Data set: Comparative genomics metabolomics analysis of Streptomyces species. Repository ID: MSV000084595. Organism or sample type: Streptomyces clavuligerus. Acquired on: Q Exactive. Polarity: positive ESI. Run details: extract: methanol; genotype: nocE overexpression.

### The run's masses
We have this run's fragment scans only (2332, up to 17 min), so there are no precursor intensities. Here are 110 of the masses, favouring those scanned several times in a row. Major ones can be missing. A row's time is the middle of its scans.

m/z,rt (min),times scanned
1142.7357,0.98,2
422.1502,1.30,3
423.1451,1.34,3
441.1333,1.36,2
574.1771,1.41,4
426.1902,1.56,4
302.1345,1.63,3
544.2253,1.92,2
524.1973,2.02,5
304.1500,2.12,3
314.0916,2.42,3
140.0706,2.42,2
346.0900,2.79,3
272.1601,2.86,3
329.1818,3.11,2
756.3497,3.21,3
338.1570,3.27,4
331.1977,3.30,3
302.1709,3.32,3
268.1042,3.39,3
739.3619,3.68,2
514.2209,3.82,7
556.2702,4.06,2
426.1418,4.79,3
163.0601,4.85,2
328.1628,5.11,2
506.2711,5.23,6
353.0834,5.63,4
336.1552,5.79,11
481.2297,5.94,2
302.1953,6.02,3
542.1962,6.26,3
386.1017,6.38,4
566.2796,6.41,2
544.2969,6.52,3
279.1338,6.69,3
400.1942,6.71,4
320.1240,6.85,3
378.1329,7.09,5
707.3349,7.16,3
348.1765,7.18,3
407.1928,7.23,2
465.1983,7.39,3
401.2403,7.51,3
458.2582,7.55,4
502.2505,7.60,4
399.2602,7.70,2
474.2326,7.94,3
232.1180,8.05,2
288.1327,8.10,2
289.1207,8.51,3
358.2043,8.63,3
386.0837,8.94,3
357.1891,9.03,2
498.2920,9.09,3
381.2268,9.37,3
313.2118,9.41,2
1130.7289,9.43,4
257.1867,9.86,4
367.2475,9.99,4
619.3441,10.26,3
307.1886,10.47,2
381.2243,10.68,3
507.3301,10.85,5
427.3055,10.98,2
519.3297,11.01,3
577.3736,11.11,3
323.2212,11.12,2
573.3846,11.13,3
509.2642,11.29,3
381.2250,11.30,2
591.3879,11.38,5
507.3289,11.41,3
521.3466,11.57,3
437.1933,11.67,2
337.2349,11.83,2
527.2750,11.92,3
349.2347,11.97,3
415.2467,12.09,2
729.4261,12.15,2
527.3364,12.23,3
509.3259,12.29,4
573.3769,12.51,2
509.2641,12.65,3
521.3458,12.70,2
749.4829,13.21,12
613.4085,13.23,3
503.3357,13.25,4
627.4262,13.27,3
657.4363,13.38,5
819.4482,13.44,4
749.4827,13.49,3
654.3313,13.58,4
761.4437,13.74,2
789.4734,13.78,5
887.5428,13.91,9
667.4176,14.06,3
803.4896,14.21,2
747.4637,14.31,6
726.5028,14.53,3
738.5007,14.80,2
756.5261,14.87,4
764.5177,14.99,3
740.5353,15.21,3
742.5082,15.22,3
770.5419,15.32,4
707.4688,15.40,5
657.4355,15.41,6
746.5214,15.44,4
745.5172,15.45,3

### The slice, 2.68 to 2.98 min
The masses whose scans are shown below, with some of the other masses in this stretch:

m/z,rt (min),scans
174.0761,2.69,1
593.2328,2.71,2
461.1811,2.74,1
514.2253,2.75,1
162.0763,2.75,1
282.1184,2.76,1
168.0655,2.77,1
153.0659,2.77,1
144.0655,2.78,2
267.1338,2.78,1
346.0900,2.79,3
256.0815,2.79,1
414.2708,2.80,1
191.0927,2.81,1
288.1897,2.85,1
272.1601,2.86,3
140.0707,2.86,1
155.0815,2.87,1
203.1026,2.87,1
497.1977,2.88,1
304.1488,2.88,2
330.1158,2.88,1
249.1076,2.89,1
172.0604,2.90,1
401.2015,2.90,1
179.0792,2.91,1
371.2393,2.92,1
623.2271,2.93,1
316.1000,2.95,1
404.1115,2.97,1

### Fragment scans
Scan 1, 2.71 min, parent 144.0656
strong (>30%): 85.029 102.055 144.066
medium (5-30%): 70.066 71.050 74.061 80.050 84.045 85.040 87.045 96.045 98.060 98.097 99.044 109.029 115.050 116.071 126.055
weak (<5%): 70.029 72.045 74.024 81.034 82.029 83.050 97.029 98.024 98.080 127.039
Ion formula C6H10NO3+; adduct and structure open.
Peaks: 70.029 C3H4NO+ (loss of C3H6O2) | 70.066 C4H8N+ (loss of C2H2O3) | 71.050 C4H7O+ (loss of C2H3NO2) | 72.045 C3H6NO+ (loss of C3H4O2) | 74.024 C2H4NO2+ (loss of C4H6O) | 74.061 C3H8NO+ (loss of C3H2O2) | 80.050 C5H6N+ (loss of CH2O2 + H2O) | 81.034 C5H5O+ (loss of CH5NO2) | 82.029 C4H4NO+ (loss of C2H6O2) | 83.050 C5H7O+ (loss of CH3NO2) | 84.045 C4H6NO+ (loss of C2H4O2) | 85.029 C4H5O2+ (loss of C2H5NO) | 87.045 C4H7O2+ (loss of C2H3NO) | 96.045 C5H6NO+ (loss of CH4O2) | 97.029 C5H5O2+ (loss of CH5NO) | 98.024 C4H4NO2+ (loss of C2H6O) | 98.060 C5H8NO+ (loss of CH2O2) | 99.044 C5H7O2+ (loss of CH3NO) | 102.055 C4H8NO2+ (loss of C2H2O) | 109.029 C6H5O2+ (loss of H2O + NH3) | 116.071 C5H10NO2+ (loss of CO) | 126.055 C6H8NO2+ (loss of H2O) | 127.039 C6H7O3+ (loss of NH3) | 144.066 C6H10NO3+ precursor

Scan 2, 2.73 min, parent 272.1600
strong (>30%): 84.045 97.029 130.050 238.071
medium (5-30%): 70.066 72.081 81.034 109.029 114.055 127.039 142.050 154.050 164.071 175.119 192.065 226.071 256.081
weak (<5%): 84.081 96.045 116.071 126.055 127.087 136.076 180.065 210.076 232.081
[M+H]+ of C12H21N3O4; a weak lead is Gly-Pro-Val, CC(C)C(NC(=O)C1CCCN1C(=O)CN)C(=O)O or something close to it. This scan alone may not settle the call.
Peaks: 70.066 C4H8N+ | 72.081 C4H10N+ | 81.034 C5H5O+ | 84.045 C4H6NO+ | 97.029 C5H5O2+ | 109.029 C6H5O2+ | 114.055 C5H8NO2+ | 116.071 C5H10NO2+ | 127.039 C6H7O3+ | 130.050 C5H8NO3+ | 142.050 C6H8NO3+ | 154.050 C7H8NO3+ | 164.071 C9H10NO2+

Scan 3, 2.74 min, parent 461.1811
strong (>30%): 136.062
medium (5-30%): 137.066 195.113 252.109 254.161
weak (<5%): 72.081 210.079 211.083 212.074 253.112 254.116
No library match. Ranked ion formulas (unconfirmed): C17H29N6O7S+ 0.24. Small ions: 136.062 C5H6N5+. Often a marker: 136.062 (protonated adenine); isomers are possible.

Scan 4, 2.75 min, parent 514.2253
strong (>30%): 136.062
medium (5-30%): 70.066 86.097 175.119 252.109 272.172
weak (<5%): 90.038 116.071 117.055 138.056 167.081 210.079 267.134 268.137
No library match. No formula scored well. Small ions: 136.062 C5H6N5+, 86.097 C5H12N+. Often a marker: 136.062 (protonated adenine); isomers are possible.

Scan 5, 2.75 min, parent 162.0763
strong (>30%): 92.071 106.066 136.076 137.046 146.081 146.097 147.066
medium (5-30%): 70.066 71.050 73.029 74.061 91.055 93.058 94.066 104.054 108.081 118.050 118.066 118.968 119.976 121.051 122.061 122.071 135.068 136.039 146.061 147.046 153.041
Ion formula C6H12NO4+; adduct and structure open. This scan alone may not settle the call. Much of the strong signal is not assigned to this ion.

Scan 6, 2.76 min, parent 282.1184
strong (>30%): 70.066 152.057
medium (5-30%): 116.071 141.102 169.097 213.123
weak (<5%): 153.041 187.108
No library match. No formula scored well. Small ions: 169.097 C8H13N2O2+, 141.102 C7H13N2O+, 116.071 C5H10NO2+.

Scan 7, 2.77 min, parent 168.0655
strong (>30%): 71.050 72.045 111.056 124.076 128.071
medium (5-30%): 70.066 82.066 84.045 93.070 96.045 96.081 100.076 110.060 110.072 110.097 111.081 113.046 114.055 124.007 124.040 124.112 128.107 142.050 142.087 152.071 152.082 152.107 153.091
Ion formula C8H10NO3+; adduct and structure open.
Peaks: 70.066 C4H8N+ (loss of C4H2O3) | 71.050 C4H7O+ (loss of C4H3NO2) | 72.045 C3H6NO+ (loss of C5H4O2) | 82.066 C5H8N+ (loss of C3H2O3) | 84.045 C4H6NO+ (loss of C4H4O2) | 93.070 C7H9+ (loss of CHNO3) | 96.045 C5H6NO+ (loss of C3H4O2) | 96.081 C6H10N+ (loss of C2O3) | 110.060 C6H8NO+ (loss of C2H2O2) | 114.055 C5H8NO2+ (loss of C3H2O) | 124.040 C6H6NO2+ (loss of C2H4O) | 124.076 C7H10NO+ (loss of CO2) | 142.050 C6H8NO3+ (loss of C2H2)

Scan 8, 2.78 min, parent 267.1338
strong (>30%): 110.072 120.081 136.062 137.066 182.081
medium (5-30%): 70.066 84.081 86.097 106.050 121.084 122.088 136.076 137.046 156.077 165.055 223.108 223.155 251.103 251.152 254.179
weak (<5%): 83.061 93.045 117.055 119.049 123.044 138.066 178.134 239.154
Tentative composition C13H19N2O4+.

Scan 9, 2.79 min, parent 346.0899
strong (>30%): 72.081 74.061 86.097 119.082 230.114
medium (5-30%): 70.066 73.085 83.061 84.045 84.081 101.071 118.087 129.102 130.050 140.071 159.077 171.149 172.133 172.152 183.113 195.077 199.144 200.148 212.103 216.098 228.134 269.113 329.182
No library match. No formula scored well. Small ions: 159.077 C6H11N2O3+, 140.071 C7H10NO2+, 130.050 C5H8NO3+, 129.102 C6H13N2O+, 119.082 C4H11N2O2+, 118.087 C5H12NO2+, 101.071 C4H9N2O+, 86.097 C5H12N+, 84.081 C5H10N+, 84.045 C4H6NO+, 83.061 C4H7N2+. Often a marker: 86.097 (leucine or isoleucine immonium), 84.045 (glutamate or glutamine fragment); isomers are possible.

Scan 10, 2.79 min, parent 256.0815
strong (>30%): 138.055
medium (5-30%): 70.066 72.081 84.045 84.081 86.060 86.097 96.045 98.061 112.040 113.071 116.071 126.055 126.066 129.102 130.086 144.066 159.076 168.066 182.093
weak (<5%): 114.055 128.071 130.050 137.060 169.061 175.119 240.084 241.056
Tentative composition C11H14NO6+. This ion alone may not settle the call.
Peaks: 70.066 C4H8N+ | 72.081 C4H10N+ | 84.045 C4H6NO+ | 84.081 C5H10N+ | 86.060 C4H8NO+ | 96.045 C5H6NO+ | 98.061 C5H8NO+ | 112.040 C5H6NO2+ | 114.055 C5H8NO2+ | 116.071 C5H10NO2+ | 126.055 C6H8NO2+ | 128.071 C6H10NO2+ | 130.050 C5H8NO3+ | 137.060 C8H9O2+ | 138.055 C7H8NO2+ | 144.066 C6H10NO3+ | 168.066 C8H10NO3+ (loss of C3H4O3)

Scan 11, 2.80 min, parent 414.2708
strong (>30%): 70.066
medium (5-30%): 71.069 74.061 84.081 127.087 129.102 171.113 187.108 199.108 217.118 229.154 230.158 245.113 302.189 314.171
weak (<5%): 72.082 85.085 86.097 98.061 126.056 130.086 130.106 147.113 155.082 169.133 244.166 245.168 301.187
C19H36N5O5+; most likely C19H35N5O5 as [M+H]+. No structure assigned.
Peaks: 70.066 C4H8N+ | 72.082 C4H10N+ | 74.061 C3H8NO+ | 84.081 C5H10N+ | 86.097 C5H12N+ | 127.087 C6H11N2O+ | 129.102 C6H13N2O+ | 171.113 C8H15N2O2+ | 187.108 C8H15N2O3+ | 199.108 C9H15N2O3+ | 217.118 C9H17N2O4+ | 229.154 C11H21N2O3+ | 245.113 C10H17N2O5+ | 314.171 C14H24N3O5+

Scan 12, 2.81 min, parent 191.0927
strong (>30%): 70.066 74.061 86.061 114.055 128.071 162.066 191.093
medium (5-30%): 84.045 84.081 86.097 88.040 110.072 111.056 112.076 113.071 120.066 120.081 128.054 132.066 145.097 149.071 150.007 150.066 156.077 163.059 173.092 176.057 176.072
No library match. No formula scored well. Small ions: 128.071 C6H10NO2+, 120.081 C8H10N+, 114.055 C5H8NO2+, 113.071 C5H9N2O+, 112.076 C6H10NO+, 111.056 C5H7N2O+, 110.072 C5H8N3+, 86.097 C5H12N+, 86.061 C4H8NO+, 84.045 C4H6NO+. Often a marker: 120.081 (phenylalanine immonium); isomers are possible.

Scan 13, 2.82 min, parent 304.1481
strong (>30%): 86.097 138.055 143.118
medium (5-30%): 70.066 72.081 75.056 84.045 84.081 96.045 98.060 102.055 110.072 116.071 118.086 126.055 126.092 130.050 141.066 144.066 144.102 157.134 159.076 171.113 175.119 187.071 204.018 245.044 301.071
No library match. No formula scored well. Small ions: 144.102 C7H14NO2+, 143.118 C7H15N2O+, 126.092 C7H12NO+, 118.086 C5H12NO2+, 116.071 C5H10NO2+, 110.072 C5H8N3+, 102.055 C4H8NO2+, 98.060 C5H8NO+, 96.045 C5H6NO+, 86.097 C5H12N+, 84.081 C5H10N+, 84.045 C4H6NO+. Often a marker: 86.097 (leucine or isoleucine immonium), 84.045 (glutamate or glutamine fragment); isomers are possible.

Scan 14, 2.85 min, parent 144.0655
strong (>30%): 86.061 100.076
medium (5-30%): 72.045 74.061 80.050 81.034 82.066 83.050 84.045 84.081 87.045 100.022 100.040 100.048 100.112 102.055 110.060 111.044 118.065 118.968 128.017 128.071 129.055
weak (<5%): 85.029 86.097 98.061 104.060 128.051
Ion formula C6H10NO3+; adduct and structure open.
Peaks: 72.045 C3H6NO+ (loss of C3H4O2) | 74.061 C3H8NO+ (loss of C3H2O2) | 80.050 C5H6N+ (loss of CH2O2 + H2O) | 81.034 C5H5O+ (loss of CH5NO2) | 82.066 C5H8N+ (loss of CH2O3) | 83.050 C5H7O+ (loss of CH3NO2) | 84.045 C4H6NO+ (loss of C2H4O2) | 85.029 C4H5O2+ (loss of C2H5NO) | 86.061 C4H8NO+ (loss of C2H2O2) | 87.045 C4H7O2+ (loss of C2H3NO) | 98.061 C5H8NO+ (loss of CH2O2) | 100.040 C4H6NO2+ (loss of C2H4O) | 100.076 C5H10NO+ (loss of CO2) | 102.055 C4H8NO2+ (loss of C2H2O)

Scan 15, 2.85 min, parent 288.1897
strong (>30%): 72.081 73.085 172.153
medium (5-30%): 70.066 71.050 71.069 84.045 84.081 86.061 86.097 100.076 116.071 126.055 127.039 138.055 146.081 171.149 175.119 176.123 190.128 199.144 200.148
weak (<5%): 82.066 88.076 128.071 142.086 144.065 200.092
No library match. No formula scored well. Small ions: 146.081 C6H12NO3+, 86.097 C5H12N+, 86.061 C4H8NO+, 84.081 C5H10N+. Often a marker: 86.097 (leucine or isoleucine immonium); isomers are possible.

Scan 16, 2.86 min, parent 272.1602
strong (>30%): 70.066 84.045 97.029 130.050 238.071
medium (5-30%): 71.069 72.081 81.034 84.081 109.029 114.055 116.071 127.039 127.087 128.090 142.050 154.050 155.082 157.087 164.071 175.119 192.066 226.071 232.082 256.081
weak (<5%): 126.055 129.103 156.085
[M+H]+ of C12H21N3O4; a weak lead is Gly-Pro-Val, CC(C)C(NC(=O)C1CCCN1C(=O)CN)C(=O)O or something close to it. This scan alone may not settle the call.
Peaks: 70.066 C4H8N+ | 72.081 C4H10N+ | 81.034 C5H5O+ | 84.045 C4H6NO+ | 84.081 C5H10N+ | 97.029 C5H5O2+ | 109.029 C6H5O2+ | 114.055 C5H8NO2+ | 116.071 C5H10NO2+ | 127.039 C6H7O3+ | 127.087 C6H11N2O+ | 130.050 C5H8NO3+ | 142.050 C6H8NO3+ | 154.050 C7H8NO3+ | 155.082 C7H11N2O2+ | 157.087 C8H13O3+ | 164.071 C9H10NO2+

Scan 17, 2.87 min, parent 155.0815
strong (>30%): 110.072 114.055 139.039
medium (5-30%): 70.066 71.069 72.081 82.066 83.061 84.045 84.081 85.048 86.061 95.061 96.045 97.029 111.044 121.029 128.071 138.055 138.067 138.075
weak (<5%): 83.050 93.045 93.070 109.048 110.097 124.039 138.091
Ion formula C7H11N2O2+; adduct and structure open.

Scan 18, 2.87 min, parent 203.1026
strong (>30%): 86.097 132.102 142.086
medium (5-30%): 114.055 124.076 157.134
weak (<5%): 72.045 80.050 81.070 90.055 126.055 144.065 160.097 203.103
Ion formula C8H15N2O4+; adduct and structure open.
Chance of each structure for C8H14N2O4 [M+H]+: 2-[[(2S)-2-acetamidopropanoyl]amino]propanoic acid, CC(=O)NC(C)C(=O)NC(C)C(=O)O (12%) | 2-(3-acetamidopropanoylamino)propanoic acid, CC(=O)NCCC(=O)NC(C)C(=O)O (in silico) (4%) | other (84%)
Peaks: 72.045 C3H6NO+ | 86.097 C5H12N+ | 114.055 C5H8NO2+ (loss of C3H7NO2) | 124.076 C7H10NO+ (loss of CH5NO3) | 132.102 C6H14NO2+ (loss of C2HNO2) | 142.086 C7H12NO2+ (loss of CH3NO2) | 203.103 C8H15N2O4+ precursor

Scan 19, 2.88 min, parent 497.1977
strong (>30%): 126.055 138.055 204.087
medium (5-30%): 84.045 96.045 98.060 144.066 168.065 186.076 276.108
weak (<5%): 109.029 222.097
C19H32N2O13, seen as [M+H]+. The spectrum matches (NAG)(NAM)-None, CC(=O)NC1C(OC2C(CO)OC(O)C(NC(C)=O)C2OC(C)C(=O)O)OC(CO)C(O)C1O (MSI level 2). A positional isomer or stereoisomer could give the same spectrum. Class: Organic oxygen compounds > Organooxygen compounds.
Peaks: 84.045 C4H6NO+ | 98.060 C5H8NO+ | 126.055 C6H8NO2+ | 138.055 C7H8NO2+ | 144.066 C6H10NO3+ | 168.065 C8H10NO3+ | 186.076 C8H12NO4+ | 204.087 C8H14NO5+ HexNAc oxonium | 276.108 C11H18NO7+ (piece *C1C(CO)OC(O)C(NC(C)=O)C1OC(C)C(=O)O)

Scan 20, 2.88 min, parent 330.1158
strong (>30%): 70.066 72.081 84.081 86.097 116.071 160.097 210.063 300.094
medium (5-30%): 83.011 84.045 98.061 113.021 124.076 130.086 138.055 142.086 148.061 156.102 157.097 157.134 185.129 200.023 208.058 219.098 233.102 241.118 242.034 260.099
C12H21NNaO8+; most likely C12H21NO8 as [M+Na]+. No structure assigned. Class: Organooxygen compounds. This scan alone may not settle the call.
Peaks: 70.066 C4H8N+ | 72.081 C4H10N+ | 83.011 C2H4NaO2+ | 84.045 C4H6NO+ | 84.081 C5H10N+ | 86.097 C5H12N+ | 98.061 C5H8NO+ | 113.021 C3H6NaO3+ | 116.071 C5H10NO2+ | 124.076 C7H10NO+ | 130.086 C6H12NO2+ | 138.055 C7H8NO2+ | 142.086 C7H12NO2+ | 148.061 C5H10NO4+ | 156.102 C8H14NO2+ | 160.097 C7H14NO3+ | 208.058 C8H11NNaO4+ | 233.102 C10H17O6+ (loss of C2H4NNaO2)

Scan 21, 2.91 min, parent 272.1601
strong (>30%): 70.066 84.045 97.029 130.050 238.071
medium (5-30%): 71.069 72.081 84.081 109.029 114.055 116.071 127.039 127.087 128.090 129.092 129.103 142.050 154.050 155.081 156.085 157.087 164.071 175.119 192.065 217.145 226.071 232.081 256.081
Tentative composition C12H22N3O4+. This spectrum alone may not be enough to confirm it.
Peaks: 70.066 C4H8N+ | 72.081 C4H10N+ | 84.045 C4H6NO+ | 84.081 C5H10N+ | 97.029 C5H5O2+ | 109.029 C6H5O2+ | 114.055 C5H8NO2+ | 116.071 C5H10NO2+ | 127.039 C6H7O3+ | 127.087 C6H11N2O+ | 129.103 C6H13N2O+ | 130.050 C5H8NO3+ | 142.050 C6H8NO3+ | 154.050 C7H8NO3+ | 155.081 C7H11N2O2+ | 157.087 C8H13O3+ | 164.071 C9H10NO2+ | 217.145 C11H21O4+ (loss of CHN3)

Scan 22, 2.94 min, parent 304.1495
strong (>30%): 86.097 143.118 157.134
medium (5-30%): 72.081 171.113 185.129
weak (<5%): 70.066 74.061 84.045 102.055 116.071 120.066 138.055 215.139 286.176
C12H22N3O6+; most likely C12H21N3O6 as [M+H]+. No structure assigned.
Chance of each structure for C12H21N3O6 [M+H]+: Gly-Ile-Asp, CCC(C)C(NC(=O)CN)C(=O)NC(CC(=O)O)C(=O)O (10%) | Gly-Leu-Asp, CC(C)CC(NC(=O)CN)C(=O)NC(CC(=O)O)C(=O)O (6%) | other (84%)
Peaks: 70.066 C4H8N+ | 72.081 C4H10N+ | 86.097 C5H12N+ | 120.066 C4H10NO3+ | 138.055 C7H8NO2+ | 143.118 C7H15N2O+ | 157.134 C8H17N2O+ | 171.113 C8H15N2O2+ | 185.129 C9H17N2O2+

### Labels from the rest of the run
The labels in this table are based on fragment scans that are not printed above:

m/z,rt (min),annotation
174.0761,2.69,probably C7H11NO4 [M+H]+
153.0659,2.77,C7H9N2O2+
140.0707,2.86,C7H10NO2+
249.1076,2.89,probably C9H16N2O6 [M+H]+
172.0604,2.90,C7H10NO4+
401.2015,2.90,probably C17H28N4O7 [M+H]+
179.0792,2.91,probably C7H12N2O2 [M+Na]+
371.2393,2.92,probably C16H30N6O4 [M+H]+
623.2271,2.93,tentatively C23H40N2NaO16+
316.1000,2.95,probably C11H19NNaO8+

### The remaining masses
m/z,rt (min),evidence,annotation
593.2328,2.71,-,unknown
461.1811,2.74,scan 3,unknown
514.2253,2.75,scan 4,unknown
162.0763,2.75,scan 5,probably C6H12NO4+ (the spectrum may be mixed)
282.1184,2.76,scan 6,unknown
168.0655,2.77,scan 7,C8H10NO3+
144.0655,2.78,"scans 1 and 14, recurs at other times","C6H10NO3+ (perhaps background, or a peak's tail)"
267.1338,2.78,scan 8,tentatively C13H19N2O4+
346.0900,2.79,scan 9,unknown
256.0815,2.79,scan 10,tentatively C11H14NO6+
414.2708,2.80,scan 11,probably C19H35N5O5 [M+H]+
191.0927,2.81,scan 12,unknown
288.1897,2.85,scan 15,unknown
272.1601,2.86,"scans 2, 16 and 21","tentatively Gly-Pro-Val or an isomer, C12H21N3O4 [M+H]+"
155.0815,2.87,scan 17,probably C7H11N2O2+
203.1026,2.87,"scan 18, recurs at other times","C8H15N2O4+ (perhaps background, or a peak's tail)"
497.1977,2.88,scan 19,"putatively (NAG)(NAM)-None, C19H32N2O13 [M+H]+"
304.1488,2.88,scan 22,probably C12H21N3O6 [M+H]+
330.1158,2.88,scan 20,probably C12H21NO8 [M+Na]+
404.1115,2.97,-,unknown